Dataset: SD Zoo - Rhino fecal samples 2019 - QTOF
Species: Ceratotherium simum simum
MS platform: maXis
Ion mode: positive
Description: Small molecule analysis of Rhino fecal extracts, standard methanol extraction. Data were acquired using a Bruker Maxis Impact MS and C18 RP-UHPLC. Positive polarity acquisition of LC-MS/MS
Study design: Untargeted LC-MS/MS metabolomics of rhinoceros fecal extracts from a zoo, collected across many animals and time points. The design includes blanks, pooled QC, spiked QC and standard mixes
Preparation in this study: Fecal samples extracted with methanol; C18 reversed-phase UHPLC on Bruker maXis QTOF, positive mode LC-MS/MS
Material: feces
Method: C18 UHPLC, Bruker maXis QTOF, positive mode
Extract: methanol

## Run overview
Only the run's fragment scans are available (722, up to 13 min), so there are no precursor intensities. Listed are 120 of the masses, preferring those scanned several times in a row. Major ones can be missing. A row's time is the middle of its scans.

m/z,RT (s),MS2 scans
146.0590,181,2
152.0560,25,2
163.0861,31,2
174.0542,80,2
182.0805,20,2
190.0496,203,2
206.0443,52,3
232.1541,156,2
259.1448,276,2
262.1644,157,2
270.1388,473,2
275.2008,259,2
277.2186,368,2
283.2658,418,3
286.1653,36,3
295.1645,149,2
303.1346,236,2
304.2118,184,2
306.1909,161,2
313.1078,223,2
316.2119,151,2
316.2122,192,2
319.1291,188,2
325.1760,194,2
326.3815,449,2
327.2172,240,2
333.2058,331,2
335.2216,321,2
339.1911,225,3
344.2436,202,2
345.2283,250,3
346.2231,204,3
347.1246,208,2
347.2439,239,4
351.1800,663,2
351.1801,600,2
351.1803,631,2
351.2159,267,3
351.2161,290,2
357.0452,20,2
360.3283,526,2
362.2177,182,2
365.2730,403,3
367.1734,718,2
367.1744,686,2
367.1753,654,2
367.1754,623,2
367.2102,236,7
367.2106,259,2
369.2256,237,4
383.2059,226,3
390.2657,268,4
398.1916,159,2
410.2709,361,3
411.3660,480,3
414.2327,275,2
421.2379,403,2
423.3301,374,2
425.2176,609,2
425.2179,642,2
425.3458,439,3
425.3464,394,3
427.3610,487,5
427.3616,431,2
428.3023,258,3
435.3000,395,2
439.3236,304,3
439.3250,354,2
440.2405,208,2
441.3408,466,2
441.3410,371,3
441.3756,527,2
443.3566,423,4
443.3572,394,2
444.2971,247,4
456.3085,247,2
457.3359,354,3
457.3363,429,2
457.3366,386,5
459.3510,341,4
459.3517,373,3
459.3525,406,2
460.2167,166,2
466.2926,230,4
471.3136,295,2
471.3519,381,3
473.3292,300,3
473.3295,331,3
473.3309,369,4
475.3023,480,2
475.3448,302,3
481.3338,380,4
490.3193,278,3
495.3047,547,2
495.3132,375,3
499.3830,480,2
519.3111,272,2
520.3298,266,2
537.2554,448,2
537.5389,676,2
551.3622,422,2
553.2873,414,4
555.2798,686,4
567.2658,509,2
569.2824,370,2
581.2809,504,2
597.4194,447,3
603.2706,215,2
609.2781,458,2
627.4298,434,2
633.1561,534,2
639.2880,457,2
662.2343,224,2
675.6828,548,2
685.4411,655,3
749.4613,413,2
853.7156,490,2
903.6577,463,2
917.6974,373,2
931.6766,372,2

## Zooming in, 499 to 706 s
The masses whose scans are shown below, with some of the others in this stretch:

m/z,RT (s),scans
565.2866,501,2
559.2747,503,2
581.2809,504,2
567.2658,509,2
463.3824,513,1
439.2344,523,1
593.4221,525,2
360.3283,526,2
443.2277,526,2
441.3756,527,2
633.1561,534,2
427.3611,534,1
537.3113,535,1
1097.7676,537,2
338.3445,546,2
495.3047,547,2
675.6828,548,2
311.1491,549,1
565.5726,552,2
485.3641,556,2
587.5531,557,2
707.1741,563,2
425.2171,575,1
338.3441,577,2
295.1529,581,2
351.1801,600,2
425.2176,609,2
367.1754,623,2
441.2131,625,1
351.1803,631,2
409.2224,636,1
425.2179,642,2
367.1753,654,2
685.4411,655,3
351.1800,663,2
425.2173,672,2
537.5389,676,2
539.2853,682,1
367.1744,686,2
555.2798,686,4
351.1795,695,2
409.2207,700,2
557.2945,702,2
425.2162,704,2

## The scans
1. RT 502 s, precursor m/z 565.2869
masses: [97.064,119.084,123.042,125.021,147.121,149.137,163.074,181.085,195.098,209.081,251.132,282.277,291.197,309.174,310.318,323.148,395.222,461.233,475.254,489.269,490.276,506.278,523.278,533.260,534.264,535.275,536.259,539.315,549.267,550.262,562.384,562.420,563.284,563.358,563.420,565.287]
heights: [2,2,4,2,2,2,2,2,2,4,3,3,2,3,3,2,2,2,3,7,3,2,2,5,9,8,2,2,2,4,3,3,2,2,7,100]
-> Mass differences fit CH2O to 535.275, CH4O to 533.260, C2H2O to 523.278.

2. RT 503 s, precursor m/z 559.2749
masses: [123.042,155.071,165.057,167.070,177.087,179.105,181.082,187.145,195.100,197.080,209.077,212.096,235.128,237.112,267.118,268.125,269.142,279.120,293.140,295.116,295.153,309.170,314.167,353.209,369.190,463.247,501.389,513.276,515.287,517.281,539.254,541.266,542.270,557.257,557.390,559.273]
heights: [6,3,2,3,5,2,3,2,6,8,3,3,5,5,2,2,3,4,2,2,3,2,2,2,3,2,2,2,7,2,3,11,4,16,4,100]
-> Mass differences fit H2O to 541.266, CO2 to 515.287. Tentative formulas, best first: C28H39N4O8+ 0.18; C33H39N2O6+ 0.09.

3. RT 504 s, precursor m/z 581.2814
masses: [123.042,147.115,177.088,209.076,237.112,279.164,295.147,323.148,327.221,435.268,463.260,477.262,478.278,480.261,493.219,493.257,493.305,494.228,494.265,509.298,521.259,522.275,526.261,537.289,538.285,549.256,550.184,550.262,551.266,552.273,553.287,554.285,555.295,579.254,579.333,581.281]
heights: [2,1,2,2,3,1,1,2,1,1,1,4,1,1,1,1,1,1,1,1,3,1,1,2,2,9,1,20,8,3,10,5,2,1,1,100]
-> Mass differences fit CO to 553.287, CH4O to 549.256, C2H4O2 to 521.259.

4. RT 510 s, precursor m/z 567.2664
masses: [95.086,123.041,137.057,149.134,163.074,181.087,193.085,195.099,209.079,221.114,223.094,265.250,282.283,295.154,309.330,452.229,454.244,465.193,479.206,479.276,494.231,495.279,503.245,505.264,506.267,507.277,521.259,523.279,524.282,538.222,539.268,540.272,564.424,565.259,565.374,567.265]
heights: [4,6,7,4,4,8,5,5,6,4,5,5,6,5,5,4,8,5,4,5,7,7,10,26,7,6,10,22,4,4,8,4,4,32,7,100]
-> Mass differences fit CO to 539.268, CO2 to 523.279, CH2O2 to 521.259, CH2O2 + H2O to 503.245. By mass alone: 149.134 C11H17+. Tentative formulas, best first: C31H39N2O8+ 0.13.

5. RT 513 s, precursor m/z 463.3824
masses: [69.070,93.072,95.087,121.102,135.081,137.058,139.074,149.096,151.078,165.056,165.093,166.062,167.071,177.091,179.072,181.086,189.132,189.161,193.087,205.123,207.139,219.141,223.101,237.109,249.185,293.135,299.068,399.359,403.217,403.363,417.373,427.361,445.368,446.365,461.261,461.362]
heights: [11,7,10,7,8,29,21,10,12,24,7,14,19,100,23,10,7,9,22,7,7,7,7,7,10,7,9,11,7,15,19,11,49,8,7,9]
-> Tentative composition C29H51O4+. A better scan would help confirm this. (p = 0.53).
Peaks:
- 445.368 C29H49O3+
- 417.373 C28H49O2+
- 399.359 C28H47O+
- 249.185 C16H25O2+
- 237.109 C13H17O4+
- 207.139 C13H19O2+
- 205.123 C13H17O2+
- 193.087 C11H13O3+
- 189.161 C14H21+
- 181.086 C10H13O3+
- 179.072 C10H11O3+
- 177.091 C11H13O2+
- 167.071 C9H11O3+
- 165.056 C9H9O3+
- 149.096 C10H13O+
- 139.074 C8H11O2+
- 137.058 C8H9O2+
- 135.081 C9H11O+
- 121.102 C9H13+
- 69.070 C5H9+

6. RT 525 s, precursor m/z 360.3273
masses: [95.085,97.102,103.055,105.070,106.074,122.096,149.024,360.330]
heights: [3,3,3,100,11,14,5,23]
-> Neutral formula C24H41NO ([M+H]+); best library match C16 0 N-Acyl 2-phenylethylamine, SMILES CCCCCCCCCCCCCCCC(=O)NCCc1ccccc1. Chain, branch and double-bond positions are not determined. Compound class: Lipids and lipid-like molecules > Fatty Acyls.
Peaks:
- 122.096 C8H12N+
- 105.070 C8H9+
- 103.055 C8H7+
- 97.102 C7H13+
- 95.085 C7H11+

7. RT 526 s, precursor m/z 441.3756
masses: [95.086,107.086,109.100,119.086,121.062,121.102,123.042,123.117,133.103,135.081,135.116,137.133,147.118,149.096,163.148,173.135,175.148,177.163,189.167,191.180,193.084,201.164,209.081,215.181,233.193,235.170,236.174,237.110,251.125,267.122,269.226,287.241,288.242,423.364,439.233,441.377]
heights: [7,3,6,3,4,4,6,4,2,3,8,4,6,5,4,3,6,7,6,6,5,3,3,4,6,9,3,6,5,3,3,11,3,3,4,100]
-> Composition C30H49O2+; not identified further. (p = 1.00). Likely class: Prenol lipids.
Peaks:
- 423.364 C30H47O+
- 269.226 C20H29+
- 235.170 C15H23O2+
- 215.181 C16H23+
- 201.164 C15H21+
- 191.180 C14H23+
- 177.163 C13H21+
- 175.148 C13H19+
- 163.148 C12H19+
- 149.096 C10H13O+
- 147.118 C11H15+
- 137.133 C10H17+
- 135.116 C10H15+
- 135.081 C9H11O+
- 123.117 C9H15+
- 121.102 C9H13+
- 119.086 C9H11+
- 109.100 C8H13+
- 107.086 C8H11+
- 95.086 C7H11+

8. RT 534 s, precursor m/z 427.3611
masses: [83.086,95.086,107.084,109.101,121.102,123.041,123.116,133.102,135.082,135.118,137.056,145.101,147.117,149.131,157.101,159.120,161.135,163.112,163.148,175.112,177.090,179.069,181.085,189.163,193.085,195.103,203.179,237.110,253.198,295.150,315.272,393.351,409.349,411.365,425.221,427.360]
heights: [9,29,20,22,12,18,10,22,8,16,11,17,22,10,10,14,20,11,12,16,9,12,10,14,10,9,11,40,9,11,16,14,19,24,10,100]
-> Mass differences fit H2O to 409.349. By mass alone: 135.118 C10H15+, 121.102 C9H13+, 95.086 C7H11+, 83.086 C6H11+.

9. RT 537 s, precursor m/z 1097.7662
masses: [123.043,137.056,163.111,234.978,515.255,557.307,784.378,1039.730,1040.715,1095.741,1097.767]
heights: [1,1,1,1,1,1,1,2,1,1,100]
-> Tentative composition C57H102N8NaO11+. This ion alone may not settle the call. (p = 0.66).
Peaks:
- 1040.715 C56H99N5NaO11+
- 234.978 C3H4N2NaO9+
- 163.111 C11H15O+

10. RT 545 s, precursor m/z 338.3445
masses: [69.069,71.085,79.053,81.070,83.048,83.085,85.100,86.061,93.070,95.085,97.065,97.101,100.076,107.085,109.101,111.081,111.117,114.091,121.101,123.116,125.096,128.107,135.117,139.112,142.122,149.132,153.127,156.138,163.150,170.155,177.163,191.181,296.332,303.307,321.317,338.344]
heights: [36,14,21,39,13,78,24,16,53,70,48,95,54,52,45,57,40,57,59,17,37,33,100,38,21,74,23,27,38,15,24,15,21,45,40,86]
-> FA 22:1 amide, C22H43NO, [M+H]+ (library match). Belongs to fatty acid amide.
Peaks:
- 338.344 precursor
- 321.317 C22H41O+
- 177.163 C13H21+
- 170.155 C10H20NO+
- 156.138 C9H18NO+
- 153.127 C10H17O+
- 149.132 C11H17+
- 142.122 C8H16NO+
- 139.112 C9H15O+
- 135.117 C10H15+
- 128.107 C7H14NO+
- 125.096 C8H13O+
- 123.116 C9H15+
- 121.101 C9H13+
- 114.091 C6H12NO+
- 111.117 C8H15+
- 111.081 C7H11O+
- 109.101 C8H13+
- 107.085 C8H11+
- 100.076 C5H10NO+
- 97.101 C7H13+
- 97.065 C6H9O+
- 95.085 C7H11+
- 93.070 C7H9+
- 86.061 C4H8NO+
- 85.100 C6H13+
- 83.085 C6H11+
- 81.070 C6H9+
- 71.085 C5H11+
- 69.069 C5H9+

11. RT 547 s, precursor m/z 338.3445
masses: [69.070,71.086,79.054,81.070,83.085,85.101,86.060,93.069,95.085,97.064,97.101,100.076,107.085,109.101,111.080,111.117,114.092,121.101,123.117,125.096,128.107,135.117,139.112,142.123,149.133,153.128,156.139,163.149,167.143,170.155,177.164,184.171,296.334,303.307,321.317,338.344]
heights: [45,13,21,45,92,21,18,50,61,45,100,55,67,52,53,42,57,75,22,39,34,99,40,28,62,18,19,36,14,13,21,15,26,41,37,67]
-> C22H43NO, seen as [M+H]+: FA 22:1 amide. Compound class: fatty acid amide.
Peaks:
- 338.344 precursor
- 321.317 C22H41O+
- 303.307 C22H39+
- 177.164 C13H21+
- 170.155 C10H20NO+
- 167.143 C11H19O+
- 163.149 C12H19+
- 156.139 C9H18NO+
- 153.128 C10H17O+
- 149.133 C11H17+
- 142.123 C8H16NO+
- 139.112 C9H15O+
- 135.117 C10H15+
- 128.107 C7H14NO+
- 125.096 C8H13O+
- 123.117 C9H15+
- 121.101 C9H13+
- 114.092 C6H12NO+
- 111.117 C8H15+
- 111.080 C7H11O+
- 109.101 C8H13+
- 107.085 C8H11+
- 100.076 C5H10NO+
- 97.101 C7H13+
- 97.064 C6H9O+
- 95.085 C7H11+
- 93.069 C7H9+
- 86.060 C4H8NO+
- 85.101 C6H13+
- 83.085 C6H11+
- 81.070 C6H9+
- 71.086 C5H11+
- 69.070 C5H9+

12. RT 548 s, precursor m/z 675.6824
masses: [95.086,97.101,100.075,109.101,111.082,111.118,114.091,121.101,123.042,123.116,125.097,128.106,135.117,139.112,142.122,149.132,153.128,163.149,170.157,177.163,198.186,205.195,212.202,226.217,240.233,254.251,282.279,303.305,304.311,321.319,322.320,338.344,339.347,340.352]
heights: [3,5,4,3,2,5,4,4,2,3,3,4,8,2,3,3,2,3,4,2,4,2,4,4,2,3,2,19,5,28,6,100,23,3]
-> Elutes with scan 10, and the two masses fit one molecule, C22H43NO, as [M+H]+ there and [2M+H]+ here. That would make the ion C44H87N2O2+.
Peaks:
- 338.344 C22H44NO+
- 303.305 C22H39+
- 212.202 C13H26NO+
- 135.117 C10H15+
- 121.101 C9H13+
- 111.118 C8H15+
- 97.101 C7H13+

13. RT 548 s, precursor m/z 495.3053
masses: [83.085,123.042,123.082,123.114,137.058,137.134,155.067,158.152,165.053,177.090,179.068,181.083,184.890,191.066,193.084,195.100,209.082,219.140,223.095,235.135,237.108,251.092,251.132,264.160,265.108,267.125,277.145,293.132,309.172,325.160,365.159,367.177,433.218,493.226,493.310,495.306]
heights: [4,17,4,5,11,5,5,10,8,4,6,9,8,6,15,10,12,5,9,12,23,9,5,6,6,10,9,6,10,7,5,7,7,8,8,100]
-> By mass alone: 83.085 C6H11+. Tentative formulas, best first: C26H43N2O7+ 0.08.

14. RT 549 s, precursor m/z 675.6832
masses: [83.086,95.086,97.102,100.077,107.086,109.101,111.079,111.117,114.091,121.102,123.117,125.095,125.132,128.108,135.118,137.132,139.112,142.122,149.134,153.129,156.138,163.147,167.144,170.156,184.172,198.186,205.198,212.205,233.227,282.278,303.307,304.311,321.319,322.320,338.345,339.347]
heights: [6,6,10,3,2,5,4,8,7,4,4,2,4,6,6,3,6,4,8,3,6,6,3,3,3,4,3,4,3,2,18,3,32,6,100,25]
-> Appears at about the same time as scan 10, and the two masses fit one molecule, C22H43NO, as [M+H]+ there and [2M+H]+ here. The ion is then C44H87N2O2+.

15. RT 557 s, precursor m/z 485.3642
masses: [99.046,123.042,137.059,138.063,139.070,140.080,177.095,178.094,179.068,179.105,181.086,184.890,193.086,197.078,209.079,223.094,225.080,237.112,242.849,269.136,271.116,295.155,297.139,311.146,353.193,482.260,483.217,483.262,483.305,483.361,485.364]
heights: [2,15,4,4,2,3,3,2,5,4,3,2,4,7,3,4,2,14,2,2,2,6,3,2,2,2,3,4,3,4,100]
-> Tentative composition C29H50NaO4+. This ion alone may not settle the call. (p = 0.86).
Peaks:
- 193.086 C11H13O3+
- 181.086 C10H13O3+
- 137.059 C8H9O2+

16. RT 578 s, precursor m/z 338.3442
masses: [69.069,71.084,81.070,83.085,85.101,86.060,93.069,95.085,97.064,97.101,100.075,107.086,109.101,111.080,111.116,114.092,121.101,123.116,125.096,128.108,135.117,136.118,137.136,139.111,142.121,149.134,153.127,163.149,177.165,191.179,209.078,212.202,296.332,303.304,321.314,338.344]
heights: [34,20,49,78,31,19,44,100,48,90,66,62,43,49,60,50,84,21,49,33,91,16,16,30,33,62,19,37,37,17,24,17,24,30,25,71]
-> FA 22:1 amide, C22H43NO, [M+H]+ (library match). (fatty acid amide).
Peaks:
- 338.344 precursor
- 321.314 C22H41O+
- 303.304 C22H39+
- 212.202 C13H26NO+
- 177.165 C13H21+
- 163.149 C12H19+
- 153.127 C10H17O+
- 149.134 C11H17+
- 142.121 C8H16NO+
- 139.111 C9H15O+
- 135.117 C10H15+
- 128.108 C7H14NO+
- 125.096 C8H13O+
- 123.116 C9H15+
- 121.101 C9H13+
- 114.092 C6H12NO+
- 111.116 C8H15+
- 111.080 C7H11O+
- 109.101 C8H13+
- 107.086 C8H11+
- 100.075 C5H10NO+
- 97.101 C7H13+
- 97.064 C6H9O+
- 95.085 C7H11+
- 93.069 C7H9+
- 86.060 C4H8NO+
- 85.101 C6H13+
- 83.085 C6H11+
- 81.070 C6H9+
- 71.084 C5H11+
- 69.069 C5H9+

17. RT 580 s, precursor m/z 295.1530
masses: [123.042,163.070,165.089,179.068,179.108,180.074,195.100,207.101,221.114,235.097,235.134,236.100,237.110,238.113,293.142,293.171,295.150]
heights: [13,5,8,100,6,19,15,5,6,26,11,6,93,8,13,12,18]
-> Tentative composition C14H24NaO5+.

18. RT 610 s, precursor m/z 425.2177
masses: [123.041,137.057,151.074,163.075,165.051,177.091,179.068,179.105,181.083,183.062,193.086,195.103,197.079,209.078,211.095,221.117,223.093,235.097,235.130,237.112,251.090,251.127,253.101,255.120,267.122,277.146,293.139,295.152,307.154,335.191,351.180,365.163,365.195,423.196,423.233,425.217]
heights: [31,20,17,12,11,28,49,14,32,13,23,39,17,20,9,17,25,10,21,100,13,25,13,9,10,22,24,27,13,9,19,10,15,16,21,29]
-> Ion C20H34NaO8+, likely [M+Na]+ of C20H34O8; structure open. (p = 0.90).
Peaks:
- 425.217 precursor
- 253.101 C11H18NaO5+
- 251.090 C11H16NaO5+
- 237.112 C13H17O4+
- 223.093 C10H16NaO4+
- 221.117 C13H17O3+
- 195.103 C11H15O3+
- 193.086 C11H13O3+
- 183.062 C7H12NaO4+
- 177.091 C11H13O2+
- 165.051 C7H10NaO3+
- 163.075 C10H11O2+
- 137.057 C6H10NaO2+
- 123.041 C5H8NaO2+

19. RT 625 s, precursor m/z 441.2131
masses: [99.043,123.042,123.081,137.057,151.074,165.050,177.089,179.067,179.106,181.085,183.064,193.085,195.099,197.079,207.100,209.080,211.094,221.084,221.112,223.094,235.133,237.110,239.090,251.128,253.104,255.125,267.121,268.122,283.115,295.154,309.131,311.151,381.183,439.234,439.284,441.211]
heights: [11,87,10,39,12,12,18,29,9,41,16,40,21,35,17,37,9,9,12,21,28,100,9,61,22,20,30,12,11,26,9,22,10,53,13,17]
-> Ion C20H34NaO9+, likely [M+Na]+ of C20H34O9; structure open. A better scan would help confirm this. (p = 0.75).
Peaks:
- 441.211 precursor
- 381.183 C18H30NaO7+
- 311.151 C16H23O6+
- 309.131 C14H22NaO6+
- 255.125 C13H19O5+
- 251.128 C14H19O4+
- 235.133 C14H19O3+
- 221.112 C11H18NaO3+
- 209.080 C11H13O4+
- 195.099 C9H16NaO3+
- 179.067 C8H12NaO3+
- 165.050 C7H10NaO3+
- 137.057 C6H10NaO2+
- 123.081 C8H11O+

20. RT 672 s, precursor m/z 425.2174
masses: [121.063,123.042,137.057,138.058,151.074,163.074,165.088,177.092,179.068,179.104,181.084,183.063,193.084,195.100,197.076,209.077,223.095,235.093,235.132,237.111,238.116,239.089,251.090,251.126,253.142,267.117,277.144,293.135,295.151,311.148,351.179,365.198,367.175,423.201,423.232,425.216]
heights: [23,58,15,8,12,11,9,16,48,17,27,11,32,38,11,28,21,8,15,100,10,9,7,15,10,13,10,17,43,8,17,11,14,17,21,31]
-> Ion C20H34NaO8+, likely [M+Na]+ of C20H34O8; structure open. (p = 0.91).
Peaks:
- 425.216 precursor
- 365.198 C20H29O6+
- 293.135 C14H22NaO5+
- 267.117 C12H20NaO5+
- 251.090 C11H16NaO5+
- 235.093 C11H16NaO4+
- 209.077 C9H14NaO4+
- 197.076 C8H14NaO4+
- 179.104 C9H16NaO2+
- 177.092 C11H13O2+
- 165.088 C8H14NaO2+

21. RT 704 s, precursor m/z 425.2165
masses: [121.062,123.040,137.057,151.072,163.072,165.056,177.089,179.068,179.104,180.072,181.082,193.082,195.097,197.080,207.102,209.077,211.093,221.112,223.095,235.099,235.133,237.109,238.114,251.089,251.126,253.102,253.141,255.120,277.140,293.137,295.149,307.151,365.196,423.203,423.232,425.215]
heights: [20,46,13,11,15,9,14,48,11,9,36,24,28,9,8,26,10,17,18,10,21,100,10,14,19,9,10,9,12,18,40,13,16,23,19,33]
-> Ion C20H34NaO8+, likely [M+Na]+ of C20H34O8; structure open. (p = 0.90).
Peaks:
- 425.215 precursor
- 295.149 C14H24NaO5+
- 293.137 C14H22NaO5+
- 277.140 C14H22NaO4+
- 253.102 C11H18NaO5+
- 251.089 C11H16NaO5+
- 235.133 C14H19O3+
- 221.112 C11H18NaO3+
- 211.093 C9H16NaO4+
- 209.077 C9H14NaO4+
- 207.102 C12H15O3+
- 195.097 C9H16NaO3+
- 193.082 C9H14NaO3+
- 181.082 C8H14NaO3+
- 165.056 C9H9O3+
- 163.072 C8H12NaO2+
- 151.072 C7H12NaO2+
- 123.040 C5H8NaO2+
- 121.062 C6H10NaO+

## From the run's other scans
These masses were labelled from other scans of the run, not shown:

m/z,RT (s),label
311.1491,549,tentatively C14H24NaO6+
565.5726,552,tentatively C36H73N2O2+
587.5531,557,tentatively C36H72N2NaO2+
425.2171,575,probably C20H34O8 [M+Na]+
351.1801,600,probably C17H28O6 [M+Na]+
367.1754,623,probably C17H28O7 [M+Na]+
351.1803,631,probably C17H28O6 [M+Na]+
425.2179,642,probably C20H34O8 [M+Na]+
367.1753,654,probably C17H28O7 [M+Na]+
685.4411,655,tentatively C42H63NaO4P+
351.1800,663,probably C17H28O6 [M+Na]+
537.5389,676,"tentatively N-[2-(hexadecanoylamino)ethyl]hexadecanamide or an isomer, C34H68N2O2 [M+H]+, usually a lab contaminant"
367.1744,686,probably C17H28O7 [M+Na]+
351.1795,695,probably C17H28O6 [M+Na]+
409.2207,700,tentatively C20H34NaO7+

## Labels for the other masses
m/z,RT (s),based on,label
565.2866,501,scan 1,unknown
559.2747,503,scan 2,unknown
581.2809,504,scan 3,unknown
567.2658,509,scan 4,unknown
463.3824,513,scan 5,tentatively C29H51O4+
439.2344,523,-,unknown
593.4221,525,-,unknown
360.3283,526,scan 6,"putatively C16 0 N-Acyl 2-phenylethylamine or an isomer, C24H41NO [M+H]+"
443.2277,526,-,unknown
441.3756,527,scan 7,C30H49O2+
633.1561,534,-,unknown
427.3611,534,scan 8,unknown
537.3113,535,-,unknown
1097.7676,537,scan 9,tentatively C57H102N8NaO11+
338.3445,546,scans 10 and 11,"putatively FA 22:1 amide, C22H43NO [M+H]+, usually a lab contaminant"
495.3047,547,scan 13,unknown
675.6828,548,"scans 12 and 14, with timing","probably [2M+H]+ of the molecule that gives 338.3445 (putatively FA 22:1 amide), usually a lab contaminant"
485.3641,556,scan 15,tentatively C29H50NaO4+
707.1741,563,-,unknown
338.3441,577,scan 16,"putatively FA 22:1 amide, C22H43NO [M+H]+, usually a lab contaminant"
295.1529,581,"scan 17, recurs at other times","tentatively C14H24NaO5+ (perhaps background, or a peak's tail)"
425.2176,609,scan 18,probably C20H34O8 [M+Na]+
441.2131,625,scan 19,probably C20H34O9 [M+Na]+
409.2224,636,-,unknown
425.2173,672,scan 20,probably C20H34O8 [M+Na]+
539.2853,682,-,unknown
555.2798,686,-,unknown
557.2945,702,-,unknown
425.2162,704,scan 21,probably C20H34O8 [M+Na]+

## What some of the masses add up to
- At 546 s, 2 masses probably come from one molecule, putatively FA 22:1 amide (C22H43NO), usually a lab contaminant: 338.3445 [M+H]+ and 675.6828 [2M+H]+.